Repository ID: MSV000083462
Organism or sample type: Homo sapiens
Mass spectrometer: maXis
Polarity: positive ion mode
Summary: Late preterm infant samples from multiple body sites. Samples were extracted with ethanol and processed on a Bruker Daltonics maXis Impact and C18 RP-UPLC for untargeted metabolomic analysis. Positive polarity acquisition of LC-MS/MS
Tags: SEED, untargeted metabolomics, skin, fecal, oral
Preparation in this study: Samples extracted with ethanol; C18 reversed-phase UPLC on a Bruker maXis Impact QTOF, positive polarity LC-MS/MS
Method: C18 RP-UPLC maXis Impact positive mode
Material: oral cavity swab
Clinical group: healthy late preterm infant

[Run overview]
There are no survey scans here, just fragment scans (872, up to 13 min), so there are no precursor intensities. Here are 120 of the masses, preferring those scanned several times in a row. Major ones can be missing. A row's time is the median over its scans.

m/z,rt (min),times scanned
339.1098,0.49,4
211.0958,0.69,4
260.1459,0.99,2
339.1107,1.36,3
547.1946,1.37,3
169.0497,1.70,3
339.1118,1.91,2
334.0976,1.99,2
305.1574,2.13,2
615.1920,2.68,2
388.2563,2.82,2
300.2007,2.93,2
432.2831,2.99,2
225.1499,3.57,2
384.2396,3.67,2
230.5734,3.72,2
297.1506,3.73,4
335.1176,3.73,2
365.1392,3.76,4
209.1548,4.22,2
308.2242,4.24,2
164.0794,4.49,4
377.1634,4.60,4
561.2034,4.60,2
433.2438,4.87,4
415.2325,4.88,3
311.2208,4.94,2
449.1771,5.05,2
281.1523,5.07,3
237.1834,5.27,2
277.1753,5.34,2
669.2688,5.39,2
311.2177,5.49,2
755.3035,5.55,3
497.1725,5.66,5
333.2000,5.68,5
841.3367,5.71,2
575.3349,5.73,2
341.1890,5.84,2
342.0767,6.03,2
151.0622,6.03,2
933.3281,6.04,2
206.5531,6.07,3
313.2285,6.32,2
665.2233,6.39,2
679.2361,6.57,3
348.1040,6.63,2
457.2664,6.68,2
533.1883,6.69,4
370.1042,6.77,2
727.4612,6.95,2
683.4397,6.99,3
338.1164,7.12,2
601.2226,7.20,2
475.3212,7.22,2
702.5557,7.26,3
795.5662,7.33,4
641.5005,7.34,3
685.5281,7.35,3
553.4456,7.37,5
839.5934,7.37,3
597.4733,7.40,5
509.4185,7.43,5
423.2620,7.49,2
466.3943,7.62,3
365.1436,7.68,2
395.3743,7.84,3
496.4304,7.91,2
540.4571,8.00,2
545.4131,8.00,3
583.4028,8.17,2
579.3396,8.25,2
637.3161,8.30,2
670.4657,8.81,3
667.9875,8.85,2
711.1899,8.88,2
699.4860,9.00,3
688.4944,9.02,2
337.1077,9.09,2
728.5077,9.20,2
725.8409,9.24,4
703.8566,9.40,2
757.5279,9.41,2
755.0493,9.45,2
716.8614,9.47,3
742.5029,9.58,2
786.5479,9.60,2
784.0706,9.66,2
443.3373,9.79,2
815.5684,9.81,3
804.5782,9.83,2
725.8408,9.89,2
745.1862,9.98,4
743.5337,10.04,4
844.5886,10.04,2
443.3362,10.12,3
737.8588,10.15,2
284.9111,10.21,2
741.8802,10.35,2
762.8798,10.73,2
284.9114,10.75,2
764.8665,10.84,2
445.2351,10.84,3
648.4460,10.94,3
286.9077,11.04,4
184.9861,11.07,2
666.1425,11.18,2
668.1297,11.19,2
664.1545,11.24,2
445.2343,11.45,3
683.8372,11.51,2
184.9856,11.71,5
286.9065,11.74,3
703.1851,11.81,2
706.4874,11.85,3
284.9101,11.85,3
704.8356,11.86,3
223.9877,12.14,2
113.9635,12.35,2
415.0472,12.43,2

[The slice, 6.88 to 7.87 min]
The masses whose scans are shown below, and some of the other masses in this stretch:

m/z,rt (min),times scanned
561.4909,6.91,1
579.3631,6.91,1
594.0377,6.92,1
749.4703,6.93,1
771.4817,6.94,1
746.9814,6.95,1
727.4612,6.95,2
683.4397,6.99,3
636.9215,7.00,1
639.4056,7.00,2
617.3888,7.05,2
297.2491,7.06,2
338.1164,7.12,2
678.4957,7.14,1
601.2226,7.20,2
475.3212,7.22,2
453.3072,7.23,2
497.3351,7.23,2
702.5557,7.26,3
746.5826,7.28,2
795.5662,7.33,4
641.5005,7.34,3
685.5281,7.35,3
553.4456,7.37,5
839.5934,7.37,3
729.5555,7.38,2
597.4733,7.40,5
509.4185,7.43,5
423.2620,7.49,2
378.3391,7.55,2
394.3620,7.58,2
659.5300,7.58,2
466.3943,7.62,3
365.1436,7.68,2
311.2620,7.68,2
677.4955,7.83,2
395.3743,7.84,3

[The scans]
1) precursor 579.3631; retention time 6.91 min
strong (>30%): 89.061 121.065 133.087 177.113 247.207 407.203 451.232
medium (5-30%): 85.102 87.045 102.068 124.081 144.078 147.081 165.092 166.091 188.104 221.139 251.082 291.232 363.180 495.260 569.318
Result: Small ions: 89.061 C4H9O2+, 87.045 C4H7O2+, 85.102 C6H13+. Commonly read as 89.061 (polyethylene glycol unit), though other structures fit. No confident formula. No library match.

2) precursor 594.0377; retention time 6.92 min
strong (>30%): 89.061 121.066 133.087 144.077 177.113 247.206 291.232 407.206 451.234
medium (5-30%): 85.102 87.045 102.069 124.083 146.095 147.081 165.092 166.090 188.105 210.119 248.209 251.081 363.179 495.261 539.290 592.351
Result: Small ions: 89.061 C4H9O2+, 87.045 C4H7O2+, 85.102 C6H13+. Commonly read as 89.061 (polyethylene glycol unit), though other structures fit. No confident formula. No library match.

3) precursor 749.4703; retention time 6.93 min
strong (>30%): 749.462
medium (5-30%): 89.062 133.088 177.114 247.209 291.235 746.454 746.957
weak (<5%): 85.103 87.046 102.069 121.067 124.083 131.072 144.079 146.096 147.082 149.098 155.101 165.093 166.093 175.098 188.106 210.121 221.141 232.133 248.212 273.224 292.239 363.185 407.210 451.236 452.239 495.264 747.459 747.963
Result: Small ions: 89.062 C4H9O2+, 87.046 C4H7O2+, 85.103 C6H13+. Commonly read as 89.062 (polyethylene glycol unit), though other structures fit. No confident formula. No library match.

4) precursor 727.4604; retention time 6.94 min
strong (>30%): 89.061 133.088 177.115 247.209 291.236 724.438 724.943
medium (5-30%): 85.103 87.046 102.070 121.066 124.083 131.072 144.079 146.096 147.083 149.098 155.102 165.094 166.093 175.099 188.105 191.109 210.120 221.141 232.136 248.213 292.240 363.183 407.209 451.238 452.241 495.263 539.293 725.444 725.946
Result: Best ion formula, uncertain: C37H68NaO12+. This ion alone may not settle the call.

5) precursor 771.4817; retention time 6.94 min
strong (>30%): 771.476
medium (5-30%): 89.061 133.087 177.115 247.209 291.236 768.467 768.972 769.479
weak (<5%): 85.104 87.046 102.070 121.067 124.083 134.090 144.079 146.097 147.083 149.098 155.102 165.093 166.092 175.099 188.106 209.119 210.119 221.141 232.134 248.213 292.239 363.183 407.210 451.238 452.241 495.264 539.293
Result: Small ions: 89.061 C4H9O2+, 87.046 C4H7O2+. Commonly read as 89.061 (polyethylene glycol unit), though other structures fit. No confident formula. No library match.

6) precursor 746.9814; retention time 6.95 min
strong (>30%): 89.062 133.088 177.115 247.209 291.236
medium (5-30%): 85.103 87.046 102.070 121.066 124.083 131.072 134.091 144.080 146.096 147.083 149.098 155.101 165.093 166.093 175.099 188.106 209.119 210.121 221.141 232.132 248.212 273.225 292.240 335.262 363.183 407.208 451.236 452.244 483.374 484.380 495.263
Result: Small ions: 89.062 C4H9O2+, 87.046 C4H7O2+. Commonly read as 89.062 (polyethylene glycol unit), though other structures fit. No confident formula. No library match.

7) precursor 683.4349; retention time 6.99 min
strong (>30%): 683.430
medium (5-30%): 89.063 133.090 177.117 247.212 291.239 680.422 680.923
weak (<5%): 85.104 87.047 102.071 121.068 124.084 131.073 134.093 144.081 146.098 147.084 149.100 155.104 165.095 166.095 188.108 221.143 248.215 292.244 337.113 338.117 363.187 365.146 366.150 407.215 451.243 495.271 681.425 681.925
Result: Best ion formula, uncertain: C35H64NaO11+. This scan alone may not settle the call.

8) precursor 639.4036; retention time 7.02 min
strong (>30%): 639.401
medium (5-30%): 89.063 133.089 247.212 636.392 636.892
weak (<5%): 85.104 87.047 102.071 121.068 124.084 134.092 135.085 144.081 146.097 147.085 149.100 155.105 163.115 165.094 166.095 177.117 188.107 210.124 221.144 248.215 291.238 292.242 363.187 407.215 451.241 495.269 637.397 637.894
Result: Best ion formula, uncertain: C33H60NaO10+. This scan alone may not settle the call.

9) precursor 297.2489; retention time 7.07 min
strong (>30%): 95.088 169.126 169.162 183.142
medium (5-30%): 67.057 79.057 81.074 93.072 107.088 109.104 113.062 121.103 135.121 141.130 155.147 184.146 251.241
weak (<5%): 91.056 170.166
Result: Precursor loses CH2O2 to 251.241. Small ions: 93.072 C7H9+. No confident formula. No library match.

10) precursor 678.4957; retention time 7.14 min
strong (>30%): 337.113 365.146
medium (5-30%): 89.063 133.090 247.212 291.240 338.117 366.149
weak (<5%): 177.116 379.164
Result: Formula candidates: C36H72NO8S+, score 0.21. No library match.

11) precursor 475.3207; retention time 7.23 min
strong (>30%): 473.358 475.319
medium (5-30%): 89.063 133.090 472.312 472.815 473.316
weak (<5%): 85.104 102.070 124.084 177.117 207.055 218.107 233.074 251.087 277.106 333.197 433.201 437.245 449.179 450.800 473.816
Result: Best ion formula, uncertain: C27H43N2O5+. This spectrum alone may not be enough to confirm it. Some main peaks are unassigned, so the spectrum may be mixed.

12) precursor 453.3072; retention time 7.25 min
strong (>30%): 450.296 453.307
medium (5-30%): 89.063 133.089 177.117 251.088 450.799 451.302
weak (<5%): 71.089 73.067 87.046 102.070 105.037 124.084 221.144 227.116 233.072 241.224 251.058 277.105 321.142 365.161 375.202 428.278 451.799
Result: Small ions: 87.046 C4H7O2+, 73.067 C4H9O+. No confident formula. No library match.

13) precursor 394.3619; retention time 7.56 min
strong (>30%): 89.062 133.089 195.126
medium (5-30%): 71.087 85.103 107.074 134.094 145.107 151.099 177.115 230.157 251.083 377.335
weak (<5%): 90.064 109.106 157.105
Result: Precursor loses NH3 to 377.335. Small ions: 71.087 C5H11+. No confident formula. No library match.

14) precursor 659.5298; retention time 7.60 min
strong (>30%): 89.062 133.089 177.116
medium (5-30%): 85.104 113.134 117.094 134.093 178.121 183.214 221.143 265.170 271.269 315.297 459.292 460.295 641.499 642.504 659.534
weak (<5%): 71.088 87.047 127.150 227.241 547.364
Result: Best ion formula, uncertain: C39H72NaO6+. This spectrum alone may not be enough to confirm it. Some main peaks are unassigned, so the spectrum may be mixed.

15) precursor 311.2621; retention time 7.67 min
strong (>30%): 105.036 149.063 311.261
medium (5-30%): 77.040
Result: Best ion formula, uncertain: C19H35O3+. This ion alone may not settle the call. Some main peaks are unassigned, so the spectrum may be mixed.

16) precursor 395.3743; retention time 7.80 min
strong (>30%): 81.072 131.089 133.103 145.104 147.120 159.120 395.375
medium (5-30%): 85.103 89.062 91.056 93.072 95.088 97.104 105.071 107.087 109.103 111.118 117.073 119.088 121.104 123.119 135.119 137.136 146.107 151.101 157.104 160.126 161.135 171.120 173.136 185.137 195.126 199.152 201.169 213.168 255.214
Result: Small ions: 111.118 C8H15+, 109.103 C8H13+, 107.087 C8H11+, 85.103 C6H13+. No confident formula. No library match.

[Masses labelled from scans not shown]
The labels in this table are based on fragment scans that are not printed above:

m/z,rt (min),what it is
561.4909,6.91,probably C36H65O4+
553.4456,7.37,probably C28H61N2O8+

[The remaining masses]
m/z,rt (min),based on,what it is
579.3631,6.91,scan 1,not assigned
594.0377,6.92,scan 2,not assigned
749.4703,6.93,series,"likely an ethoxylated polymer, in a series 44.026 Da apart in neutral mass"
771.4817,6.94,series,"likely an ethoxylated polymer, in a series 44.026 Da apart in neutral mass"
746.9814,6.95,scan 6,not assigned
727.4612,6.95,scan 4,"tentatively C37H68NaO12+, in a PEG-type series, so probably a contaminant"
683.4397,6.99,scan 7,"tentatively C35H64NaO11+, in a PEG-type series, so probably a contaminant"
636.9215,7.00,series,"likely an ethoxylated polymer, in a series 44.026 Da apart in neutral mass"
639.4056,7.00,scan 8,tentatively C33H60NaO10+
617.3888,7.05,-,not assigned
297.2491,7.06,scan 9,not assigned
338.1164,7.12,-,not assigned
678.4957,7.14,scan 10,not assigned
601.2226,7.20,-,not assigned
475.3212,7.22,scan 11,tentatively C27H43N2O5+ (the spectrum may be mixed)
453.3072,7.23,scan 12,not assigned
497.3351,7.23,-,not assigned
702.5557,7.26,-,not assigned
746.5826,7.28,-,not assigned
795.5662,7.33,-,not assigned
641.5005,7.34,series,"likely an ethoxylated polymer, in a series 44.026 Da apart in neutral mass"
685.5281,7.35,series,"likely an ethoxylated polymer, in a series 44.026 Da apart in neutral mass"
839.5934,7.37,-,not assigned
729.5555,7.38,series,"likely an ethoxylated polymer, in a series 44.026 Da apart in neutral mass"
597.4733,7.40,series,"likely an ethoxylated polymer, in a series 44.026 Da apart in neutral mass"
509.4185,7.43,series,"likely an ethoxylated polymer, in a series 44.026 Da apart in neutral mass"
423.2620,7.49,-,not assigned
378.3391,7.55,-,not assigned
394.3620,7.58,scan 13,not assigned
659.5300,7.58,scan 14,tentatively C39H72NaO6+ (the spectrum may be mixed)
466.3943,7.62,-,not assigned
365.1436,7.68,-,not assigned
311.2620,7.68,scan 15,tentatively C19H35O3+ (the spectrum may be mixed)
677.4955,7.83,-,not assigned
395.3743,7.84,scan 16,not assigned